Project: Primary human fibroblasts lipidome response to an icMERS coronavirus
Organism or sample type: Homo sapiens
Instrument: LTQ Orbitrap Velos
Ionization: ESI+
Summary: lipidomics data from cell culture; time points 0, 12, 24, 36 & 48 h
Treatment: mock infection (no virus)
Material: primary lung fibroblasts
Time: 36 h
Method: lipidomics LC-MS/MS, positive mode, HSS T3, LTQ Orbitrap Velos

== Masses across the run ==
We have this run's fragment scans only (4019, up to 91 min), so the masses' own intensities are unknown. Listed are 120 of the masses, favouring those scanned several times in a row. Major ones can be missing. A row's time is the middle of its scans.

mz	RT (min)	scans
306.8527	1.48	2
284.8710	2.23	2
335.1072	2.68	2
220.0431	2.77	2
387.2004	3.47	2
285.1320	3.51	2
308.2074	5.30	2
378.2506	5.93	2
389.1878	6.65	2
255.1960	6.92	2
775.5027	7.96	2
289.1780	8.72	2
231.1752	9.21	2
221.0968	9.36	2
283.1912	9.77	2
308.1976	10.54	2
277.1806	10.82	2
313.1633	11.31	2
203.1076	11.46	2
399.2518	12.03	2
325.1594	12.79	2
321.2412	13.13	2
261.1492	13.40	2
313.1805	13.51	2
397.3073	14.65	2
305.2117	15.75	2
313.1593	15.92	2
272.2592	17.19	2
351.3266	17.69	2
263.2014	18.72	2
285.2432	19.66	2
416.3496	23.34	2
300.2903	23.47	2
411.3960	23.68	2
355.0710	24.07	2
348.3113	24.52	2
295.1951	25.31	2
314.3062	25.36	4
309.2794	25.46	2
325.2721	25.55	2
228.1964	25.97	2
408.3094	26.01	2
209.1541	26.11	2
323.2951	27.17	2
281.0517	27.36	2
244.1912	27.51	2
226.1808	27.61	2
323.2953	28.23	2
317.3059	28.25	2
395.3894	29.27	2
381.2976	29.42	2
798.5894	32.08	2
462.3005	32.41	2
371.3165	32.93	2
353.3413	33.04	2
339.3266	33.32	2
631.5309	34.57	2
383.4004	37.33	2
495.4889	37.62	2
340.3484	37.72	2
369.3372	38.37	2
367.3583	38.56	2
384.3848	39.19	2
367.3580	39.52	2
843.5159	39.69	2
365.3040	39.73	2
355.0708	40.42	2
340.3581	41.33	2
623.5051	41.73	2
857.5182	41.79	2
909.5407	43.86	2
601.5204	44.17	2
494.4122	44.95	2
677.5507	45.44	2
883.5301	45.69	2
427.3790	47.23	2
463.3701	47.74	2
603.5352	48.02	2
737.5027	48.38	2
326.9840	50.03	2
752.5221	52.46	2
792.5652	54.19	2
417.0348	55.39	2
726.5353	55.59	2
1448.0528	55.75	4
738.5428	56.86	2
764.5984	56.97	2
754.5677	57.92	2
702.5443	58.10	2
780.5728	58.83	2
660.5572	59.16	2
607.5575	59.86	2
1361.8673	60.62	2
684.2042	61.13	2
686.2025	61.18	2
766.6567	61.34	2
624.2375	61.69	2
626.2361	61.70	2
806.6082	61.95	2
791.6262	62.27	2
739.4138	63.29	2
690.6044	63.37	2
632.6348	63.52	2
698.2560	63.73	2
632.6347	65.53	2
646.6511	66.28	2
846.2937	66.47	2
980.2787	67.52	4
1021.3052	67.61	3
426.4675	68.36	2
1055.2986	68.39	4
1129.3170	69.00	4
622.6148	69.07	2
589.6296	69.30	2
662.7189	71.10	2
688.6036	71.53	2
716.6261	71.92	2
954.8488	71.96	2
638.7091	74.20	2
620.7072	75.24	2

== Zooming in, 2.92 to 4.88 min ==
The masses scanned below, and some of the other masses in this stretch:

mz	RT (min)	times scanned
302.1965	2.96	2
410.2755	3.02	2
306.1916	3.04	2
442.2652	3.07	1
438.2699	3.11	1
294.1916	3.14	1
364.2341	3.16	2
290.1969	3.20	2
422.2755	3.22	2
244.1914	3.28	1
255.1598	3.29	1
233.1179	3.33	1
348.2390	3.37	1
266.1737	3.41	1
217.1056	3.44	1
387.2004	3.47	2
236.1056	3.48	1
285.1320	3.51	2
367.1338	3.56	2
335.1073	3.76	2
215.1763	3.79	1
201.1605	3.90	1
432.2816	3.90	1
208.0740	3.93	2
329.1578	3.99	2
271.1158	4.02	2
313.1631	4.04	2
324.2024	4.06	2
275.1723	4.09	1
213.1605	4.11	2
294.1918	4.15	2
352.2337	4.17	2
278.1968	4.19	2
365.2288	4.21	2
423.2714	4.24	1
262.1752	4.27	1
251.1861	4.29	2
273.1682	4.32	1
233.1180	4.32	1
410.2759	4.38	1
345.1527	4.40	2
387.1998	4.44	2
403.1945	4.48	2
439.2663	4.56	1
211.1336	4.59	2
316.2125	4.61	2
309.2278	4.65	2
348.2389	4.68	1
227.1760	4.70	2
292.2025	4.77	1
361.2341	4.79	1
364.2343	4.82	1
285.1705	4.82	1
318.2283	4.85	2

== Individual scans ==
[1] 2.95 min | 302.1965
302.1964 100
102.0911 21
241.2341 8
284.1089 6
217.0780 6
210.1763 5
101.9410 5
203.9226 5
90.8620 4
Ion formula probably C15H28NO5+.

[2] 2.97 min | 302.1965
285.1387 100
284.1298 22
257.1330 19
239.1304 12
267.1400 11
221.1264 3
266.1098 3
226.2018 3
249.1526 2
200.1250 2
Ion formula probably C15H28NO5+. This scan alone may not settle the call. Much of the strong signal is not assigned to this ion.

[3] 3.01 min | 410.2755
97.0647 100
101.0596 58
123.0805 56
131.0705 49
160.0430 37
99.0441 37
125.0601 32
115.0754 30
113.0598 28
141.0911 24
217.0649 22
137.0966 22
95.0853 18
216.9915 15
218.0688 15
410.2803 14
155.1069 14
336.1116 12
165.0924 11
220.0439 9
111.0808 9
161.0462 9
Likely formula C19H36O8 ([M+NH4]+, ion C19H40NO8+).
Assigned peaks:
95.0853 = C7H11+
97.0647 = C6H9O+
99.0441 = C5H7O2+
101.0596 = C5H9O2+
111.0808 = C7H11O+
113.0598 = C6H9O2+
115.0754 = C6H11O2+
123.0805 = C8H11O+
125.0601 = C7H9O2+
131.0705 = C6H11O3+
137.0966 = C9H13O+
141.0911 = C8H13O2+
155.1069 = C9H15O2+
410.2803 = C19H40NO8+ precursor

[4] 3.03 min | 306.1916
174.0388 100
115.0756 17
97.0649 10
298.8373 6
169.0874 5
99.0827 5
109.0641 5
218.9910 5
Low-mass fragments fit 115.0756 C6H11O2+, 97.0649 C6H9O+. Formula: undetermined. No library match.

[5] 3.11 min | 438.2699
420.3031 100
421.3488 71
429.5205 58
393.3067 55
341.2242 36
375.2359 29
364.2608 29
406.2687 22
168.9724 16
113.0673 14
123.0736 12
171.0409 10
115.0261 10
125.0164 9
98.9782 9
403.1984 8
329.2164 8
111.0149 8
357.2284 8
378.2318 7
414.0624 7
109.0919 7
Low-mass fragments fit 171.0409 C6H7N2O4+. Formula: undetermined. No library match.

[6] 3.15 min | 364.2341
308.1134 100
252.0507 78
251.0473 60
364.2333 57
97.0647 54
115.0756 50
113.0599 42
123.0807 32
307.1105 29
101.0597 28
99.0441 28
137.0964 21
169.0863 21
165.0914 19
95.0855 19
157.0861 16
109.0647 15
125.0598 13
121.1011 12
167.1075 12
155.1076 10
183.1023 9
Ion formula probably C17H34NO7+.
Assigned peaks:
95.0855 = C7H11+
97.0647 = C6H9O+
99.0441 = C5H7O2+
101.0597 = C5H9O2+
109.0647 = C7H9O+
113.0599 = C6H9O2+
115.0756 = C6H11O2+
121.1011 = C9H13+
123.0807 = C8H11O+
125.0598 = C7H9O2+
137.0964 = C9H13O+
155.1076 = C9H15O2+
157.0861 = C8H13O3+
165.0914 = C10H13O2+
167.1075 = C10H15O2+
169.0863 = C9H13O3+
183.1023 = C10H15O3+
364.2333 = C17H34NO7+ precursor

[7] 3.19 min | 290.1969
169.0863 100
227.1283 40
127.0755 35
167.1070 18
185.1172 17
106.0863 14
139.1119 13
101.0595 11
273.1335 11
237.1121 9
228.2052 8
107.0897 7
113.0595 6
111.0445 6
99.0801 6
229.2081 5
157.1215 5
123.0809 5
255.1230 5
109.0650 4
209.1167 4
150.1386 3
Likely formula C14H24O5 ([M+NH4]+, ion C14H28NO5+).
Assigned peaks:
99.0801 = C6H11O+
101.0595 = C5H9O2+
109.0650 = C7H9O+
111.0445 = C6H7O2+
113.0595 = C6H9O2+
123.0809 = C8H11O+
127.0755 = C7H11O2+
139.1119 = C9H15O+
185.1172 = C10H17O3+
227.1283 = C12H19O4+

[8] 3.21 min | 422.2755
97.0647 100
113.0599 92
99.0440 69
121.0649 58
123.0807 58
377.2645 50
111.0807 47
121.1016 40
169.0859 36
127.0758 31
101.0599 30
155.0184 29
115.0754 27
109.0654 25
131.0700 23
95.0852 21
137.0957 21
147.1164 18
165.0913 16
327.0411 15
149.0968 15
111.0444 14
Likely formula C20H36O8 ([M+NH4]+, ion C20H40NO8+).
Assigned peaks:
95.0852 = C7H11+
97.0647 = C6H9O+
99.0440 = C5H7O2+
101.0599 = C5H9O2+
109.0654 = C7H9O+
111.0444 = C6H7O2+
111.0807 = C7H11O+
113.0599 = C6H9O2+
115.0754 = C6H11O2+
121.0649 = C8H9O+
121.1016 = C9H13+
123.0807 = C8H11O+
127.0758 = C7H11O2+
131.0700 = C6H11O3+
137.0957 = C9H13O+
147.1164 = C11H15+
149.0968 = C10H13O+
165.0913 = C10H13O2+
169.0859 = C9H13O3+

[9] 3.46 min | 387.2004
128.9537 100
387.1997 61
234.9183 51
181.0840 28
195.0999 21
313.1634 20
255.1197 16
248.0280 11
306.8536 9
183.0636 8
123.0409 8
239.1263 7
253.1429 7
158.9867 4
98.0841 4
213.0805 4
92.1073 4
Ion formula probably C17H32NaO8+. This scan alone may not settle the call. Much of the strong signal is not assigned to this ion.

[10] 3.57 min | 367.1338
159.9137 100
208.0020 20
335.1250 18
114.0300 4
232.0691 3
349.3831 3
Composition C17H23N2O5S+; not identified further. This scan alone may not settle the call. Much of the strong signal is not assigned to this ion.

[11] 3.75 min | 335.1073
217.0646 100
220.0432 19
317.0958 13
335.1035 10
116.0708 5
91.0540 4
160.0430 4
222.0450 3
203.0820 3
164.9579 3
Penicillin G, C16H18N2O4S, [M+H]+, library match (level 2). SMILES O=C1C(N=C(O)Cc2ccccc2)C2SC(C)(C)C(C(=O)O)N12.
Assigned peaks:
91.0540 = C7H7+ benzyl/tropylium
116.0708 = C5H10NO2+
160.0430 = C6H10NO2S+
203.0820 = C11H11N2O2+
217.0646 = C8H13N2O3S+
220.0432 = C11H10NO2S+
317.0958 = C16H17N2O3S+ (loss of H2O)
335.1035 = C16H19N2O4S+ precursor

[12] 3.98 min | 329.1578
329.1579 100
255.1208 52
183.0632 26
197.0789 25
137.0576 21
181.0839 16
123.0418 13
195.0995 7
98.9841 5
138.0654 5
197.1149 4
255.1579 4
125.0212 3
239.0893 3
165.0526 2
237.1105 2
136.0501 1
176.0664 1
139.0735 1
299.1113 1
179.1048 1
Ranked ion formulas (unconfirmed): C14H26NaO7+ 0.22. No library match.

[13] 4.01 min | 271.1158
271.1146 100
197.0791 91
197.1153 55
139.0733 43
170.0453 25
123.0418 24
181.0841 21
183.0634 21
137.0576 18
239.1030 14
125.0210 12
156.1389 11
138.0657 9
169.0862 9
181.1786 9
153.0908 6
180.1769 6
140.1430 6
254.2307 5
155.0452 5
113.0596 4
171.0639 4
Ion formula probably C11H20NaO6+. The call may need more than this one scan.
Assigned peaks:
113.0596 = C6H9O2+
123.0418 = C5H8NaO2+
125.0210 = C4H6NaO3+
137.0576 = C6H10NaO2+
139.0733 = C6H12NaO2+
153.0908 = C9H13O2+
169.0862 = C9H13O3+
171.0639 = C6H12NaO4+
181.0841 = C8H14NaO3+ (loss of C3H6O3)
183.0634 = C7H12NaO4+ (loss of C4H8O2)
197.0791 = C8H14NaO4+ (loss of C3H6O2)
197.1153 = C9H18NaO3+ (loss of C2H2O3)
271.1146 = C11H20NaO6+ precursor

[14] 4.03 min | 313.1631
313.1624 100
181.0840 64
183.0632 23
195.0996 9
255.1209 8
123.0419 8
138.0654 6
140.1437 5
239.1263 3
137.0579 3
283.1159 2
Likely formula C14H26O6 ([M+Na]+, ion C14H26NaO6+).
Assigned peaks:
123.0419 = C5H8NaO2+
181.0840 = C8H14NaO3+
183.0632 = C7H12NaO4+
195.0996 = C9H16NaO3+
239.1263 = C11H20NaO4+ (loss of C3H6O2)
255.1209 = C11H20NaO5+ (loss of C3H6O)
313.1624 = C14H26NaO6+ precursor

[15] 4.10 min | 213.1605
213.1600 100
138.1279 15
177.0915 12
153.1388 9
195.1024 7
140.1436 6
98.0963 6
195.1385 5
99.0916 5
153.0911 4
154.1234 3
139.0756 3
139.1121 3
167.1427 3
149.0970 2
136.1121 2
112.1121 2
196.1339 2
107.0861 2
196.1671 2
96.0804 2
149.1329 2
Composition C11H21N2O2+; not identified further.
Assigned peaks:
96.0804 = C6H10N+
98.0963 = C6H12N+
99.0916 = C5H11N2+
107.0861 = C8H11+
112.1121 = C7H14N+
136.1121 = C9H14N+ (loss of C2H7NO2)
138.1279 = C9H16N+ (loss of C2H5NO2)
139.0756 = C8H11O2+ (loss of C3H10N2)
139.1121 = C9H15O+ (loss of C2H6N2O)
140.1436 = C9H18N+ (loss of C2H3NO2)
149.0970 = C10H13O+
153.0911 = C9H13O2+ (loss of C2H8N2)
153.1388 = C9H17N2+ (loss of C2H4O2)
154.1234 = C9H16NO+ (loss of C2H5NO)
196.1339 = C11H18NO2+ (loss of NH3)
213.1600 = C11H21N2O2+ precursor

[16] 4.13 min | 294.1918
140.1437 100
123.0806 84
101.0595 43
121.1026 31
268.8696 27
Ion formula probably C13H28NO6+. The call may need more than this one scan.
Assigned peaks:
101.0595 = C5H9O2+
123.0806 = C8H11O+

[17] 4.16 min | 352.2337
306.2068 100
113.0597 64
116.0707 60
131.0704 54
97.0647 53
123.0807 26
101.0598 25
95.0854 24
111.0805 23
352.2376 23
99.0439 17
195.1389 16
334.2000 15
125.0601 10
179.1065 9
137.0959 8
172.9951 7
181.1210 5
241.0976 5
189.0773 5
Composition C16H34NO7+; not identified further. This scan alone may not settle the call.
Assigned peaks:
95.0854 = C7H11+
97.0647 = C6H9O+
99.0439 = C5H7O2+
101.0598 = C5H9O2+
111.0805 = C7H11O+
113.0597 = C6H9O2+
123.0807 = C8H11O+
125.0601 = C7H9O2+
131.0704 = C6H11O3+
137.0959 = C9H13O+
179.1065 = C11H15O2+
352.2376 = C16H34NO7+ precursor

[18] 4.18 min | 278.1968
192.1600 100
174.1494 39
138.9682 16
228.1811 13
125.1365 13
Low-mass fragments fit 174.1494 C9H20NO2+. Ranked ion formulas (unconfirmed): C13H28NO5+ 0.48. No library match.

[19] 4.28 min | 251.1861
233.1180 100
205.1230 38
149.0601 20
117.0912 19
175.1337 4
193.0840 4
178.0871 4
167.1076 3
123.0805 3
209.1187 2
Ion formula probably C12H27O5+. Much of the strong signal is not assigned to this ion.

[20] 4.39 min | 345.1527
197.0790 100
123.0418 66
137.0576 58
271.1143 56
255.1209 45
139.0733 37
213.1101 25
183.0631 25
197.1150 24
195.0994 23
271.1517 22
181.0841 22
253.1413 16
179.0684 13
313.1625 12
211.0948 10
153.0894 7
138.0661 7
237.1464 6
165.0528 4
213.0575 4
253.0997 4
Likely formula C14H26O8 ([M+Na]+, ion C14H26NaO8+).
Assigned peaks:
123.0418 = C5H8NaO2+
137.0576 = C6H10NaO2+
139.0733 = C6H12NaO2+
153.0894 = C7H14NaO2+
179.0684 = C8H12NaO3+
181.0841 = C8H14NaO3+
183.0631 = C7H12NaO4+
195.0994 = C9H16NaO3+
197.0790 = C8H14NaO4+
197.1150 = C9H18NaO3+
211.0948 = C9H16NaO4+
213.1101 = C9H18NaO4+
237.1464 = C12H22NaO3+
253.1413 = C12H22NaO4+ (loss of C2H4O4)
255.1209 = C11H20NaO5+ (loss of C3H6O3)
271.1517 = C12H24NaO5+ (loss of C2H2O3)

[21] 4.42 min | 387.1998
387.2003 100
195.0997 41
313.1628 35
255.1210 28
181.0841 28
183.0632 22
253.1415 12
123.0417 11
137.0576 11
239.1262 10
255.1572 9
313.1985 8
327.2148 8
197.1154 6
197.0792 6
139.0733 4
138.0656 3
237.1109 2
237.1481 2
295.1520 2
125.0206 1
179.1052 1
Likely formula C17H32O8 ([M+Na]+, ion C17H32NaO8+).
Assigned peaks:
123.0417 = C5H8NaO2+
137.0576 = C6H10NaO2+
139.0733 = C6H12NaO2+
181.0841 = C8H14NaO3+
183.0632 = C7H12NaO4+
195.0997 = C9H16NaO3+
197.0792 = C8H14NaO4+
197.1154 = C9H18NaO3+
237.1109 = C11H18NaO4+
237.1481 = C14H21O3+
239.1262 = C11H20NaO4+
253.1415 = C12H22NaO4+
255.1210 = C11H20NaO5+
255.1572 = C12H24NaO4+
295.1520 = C14H24NaO5+ (loss of C3H8O3)
313.1628 = C14H26NaO6+ (loss of C3H6O2)
313.1985 = C15H30NaO5+ (loss of C2H2O3)
387.2003 = C17H32NaO8+ precursor

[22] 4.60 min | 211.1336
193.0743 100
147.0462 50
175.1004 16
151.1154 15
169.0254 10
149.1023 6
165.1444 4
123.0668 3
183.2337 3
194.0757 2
Composition C12H19O3+; not identified further. This scan alone may not settle the call. Much of the strong signal is not assigned to this ion.

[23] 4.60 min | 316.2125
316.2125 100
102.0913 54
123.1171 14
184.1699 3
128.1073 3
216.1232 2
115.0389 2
Likely formula C16H29NO5 ([M+H]+, ion C16H30NO5+).
Possible structures for C16H29NO5 [M+H]+ (probability):
COC(=O)CCC(=O)OCCN1C(C)(C)CC(O)CC1(C)C, p=0.11
CC1(C)CC(OC(=O)CCCC(=O)O)CC(C)(C)N1CCO (in silico), p=0.03
COC(=O)CCC(=O)OC1CC(C)(C)N(CCO)C(C)(C)C1 (in silico), p=0.03
other, p=0.83
Assigned peaks:
102.0913 = C5H12NO+
123.1171 = C9H15+
128.1073 = C7H14NO+
184.1699 = C11H22NO+
316.2125 = C16H30NO5+ precursor

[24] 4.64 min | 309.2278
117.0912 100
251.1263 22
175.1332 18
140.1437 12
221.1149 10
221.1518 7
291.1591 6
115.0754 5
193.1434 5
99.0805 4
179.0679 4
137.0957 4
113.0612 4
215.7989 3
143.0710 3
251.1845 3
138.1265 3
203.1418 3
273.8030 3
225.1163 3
Likely formula C15H32O6 ([M+H]+, ion C15H33O6+).
Possible structures for C15H32O6 [M+H]+ (probability):
PPG (5), CC(O)COC(C)COC(C)COC(C)COC(C)CO, p=0.26
OCCCOCCCOCCCOCCCOCCCO, p=0.06
CC(O)COCC(C)OC(C)COCC(C)OC(C)CO, p=0.05
COC(C)COCC(C)OCCOC(C)COCC(C)O, p=0.03
other, p=0.60
Assigned peaks:
99.0805 = C6H11O+
115.0754 = C6H11O2+
117.0912 = C6H13O2+
175.1332 = C9H19O3+
193.1434 = C9H21O4+

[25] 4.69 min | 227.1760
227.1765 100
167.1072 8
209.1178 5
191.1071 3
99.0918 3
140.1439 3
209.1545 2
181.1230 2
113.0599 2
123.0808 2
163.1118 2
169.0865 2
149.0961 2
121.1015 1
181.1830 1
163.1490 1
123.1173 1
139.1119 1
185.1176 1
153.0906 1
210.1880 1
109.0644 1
Low-mass fragments fit 167.1072 C10H15O2+, 163.1490 C12H19+, 140.1439 C9H18N+, 139.1119 C9H15O+, 123.1173 C9H15+, 123.0808 C8H11O+, 121.1015 C9H13+, 113.0599 C6H9O2+, 99.0918 C5H11N2+. Formula: undetermined. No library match.

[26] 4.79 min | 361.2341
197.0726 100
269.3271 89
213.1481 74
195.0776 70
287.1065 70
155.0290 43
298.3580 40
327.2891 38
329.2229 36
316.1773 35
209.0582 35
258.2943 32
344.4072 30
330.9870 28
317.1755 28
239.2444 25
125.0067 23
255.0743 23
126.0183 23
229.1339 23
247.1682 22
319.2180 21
Mass differences fit C2H7N to 316.1773. Low-mass fragments fit 126.0183 C5H4NO3+. Formula: undetermined. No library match.

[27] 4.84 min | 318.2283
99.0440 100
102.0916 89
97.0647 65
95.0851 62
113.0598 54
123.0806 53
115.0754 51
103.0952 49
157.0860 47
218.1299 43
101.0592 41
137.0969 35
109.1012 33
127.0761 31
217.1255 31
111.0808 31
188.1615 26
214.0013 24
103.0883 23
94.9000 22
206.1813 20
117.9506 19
Ranked ion formulas (unconfirmed): C16H32NO5+ 0.77. If right, neutral C16H31NO5, [M+H]+. Under C16H32NO5+: assigned ions: 157.0860 C8H13O3+, 137.0969 C9H13O+, 127.0761 C7H11O2+, 123.0806 C8H11O+, 115.0754 C6H11O2+, 113.0598 C6H9O2+, 111.0808 C7H11O+, 109.1012 C8H13+, 102.0916 C5H12NO+, 101.0592 C5H9O2+, 99.0440 C5H7O2+, 97.0647 C6H9O+, 95.0851 C7H11+. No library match.

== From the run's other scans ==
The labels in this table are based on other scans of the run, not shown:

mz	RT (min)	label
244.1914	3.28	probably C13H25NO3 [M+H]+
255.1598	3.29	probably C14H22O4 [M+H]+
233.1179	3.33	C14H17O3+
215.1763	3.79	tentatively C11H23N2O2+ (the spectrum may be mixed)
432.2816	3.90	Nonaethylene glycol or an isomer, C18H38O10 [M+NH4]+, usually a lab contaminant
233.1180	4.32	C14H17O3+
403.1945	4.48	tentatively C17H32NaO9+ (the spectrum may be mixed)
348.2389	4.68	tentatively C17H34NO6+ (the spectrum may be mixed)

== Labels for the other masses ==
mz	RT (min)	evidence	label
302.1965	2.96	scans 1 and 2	tentatively C15H28NO5+
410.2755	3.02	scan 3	probably C19H36O8 [M+NH4]+
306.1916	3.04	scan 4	unknown
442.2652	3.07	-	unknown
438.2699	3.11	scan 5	unknown
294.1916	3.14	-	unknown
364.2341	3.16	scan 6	tentatively C17H34NO7+
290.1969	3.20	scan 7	probably C14H24O5 [M+NH4]+
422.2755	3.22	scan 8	probably C20H36O8 [M+NH4]+
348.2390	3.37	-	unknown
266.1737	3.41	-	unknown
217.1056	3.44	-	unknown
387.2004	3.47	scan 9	tentatively C17H32NaO8+ (the spectrum may be mixed)
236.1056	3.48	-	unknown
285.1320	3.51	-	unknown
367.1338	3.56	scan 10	probably C17H23N2O5S+ (the spectrum may be mixed)
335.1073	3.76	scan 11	putatively Penicillin G, C16H18N2O4S [M+H]+
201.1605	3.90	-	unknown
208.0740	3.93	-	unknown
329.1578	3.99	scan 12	unknown
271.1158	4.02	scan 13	tentatively C11H20NaO6+
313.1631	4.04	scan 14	probably C14H26O6 [M+Na]+
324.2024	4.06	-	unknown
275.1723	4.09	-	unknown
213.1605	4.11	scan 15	C11H21N2O2+
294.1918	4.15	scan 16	tentatively C13H28NO6+
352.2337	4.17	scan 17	probably C16H34NO7+
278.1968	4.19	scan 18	unknown
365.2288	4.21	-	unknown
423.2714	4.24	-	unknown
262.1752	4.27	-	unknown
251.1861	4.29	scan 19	tentatively C12H27O5+ (the spectrum may be mixed)
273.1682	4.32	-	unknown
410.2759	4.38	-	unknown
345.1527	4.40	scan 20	probably C14H26O8 [M+Na]+
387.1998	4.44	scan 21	probably C17H32O8 [M+Na]+
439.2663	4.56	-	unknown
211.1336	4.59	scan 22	probably C12H19O3+ (the spectrum may be mixed)
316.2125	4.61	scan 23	probably C16H29NO5 [M+H]+
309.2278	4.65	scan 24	probably C15H32O6 [M+H]+
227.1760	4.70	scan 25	unknown
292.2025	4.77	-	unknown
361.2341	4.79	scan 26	unknown
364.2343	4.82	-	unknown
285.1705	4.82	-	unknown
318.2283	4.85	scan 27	unknown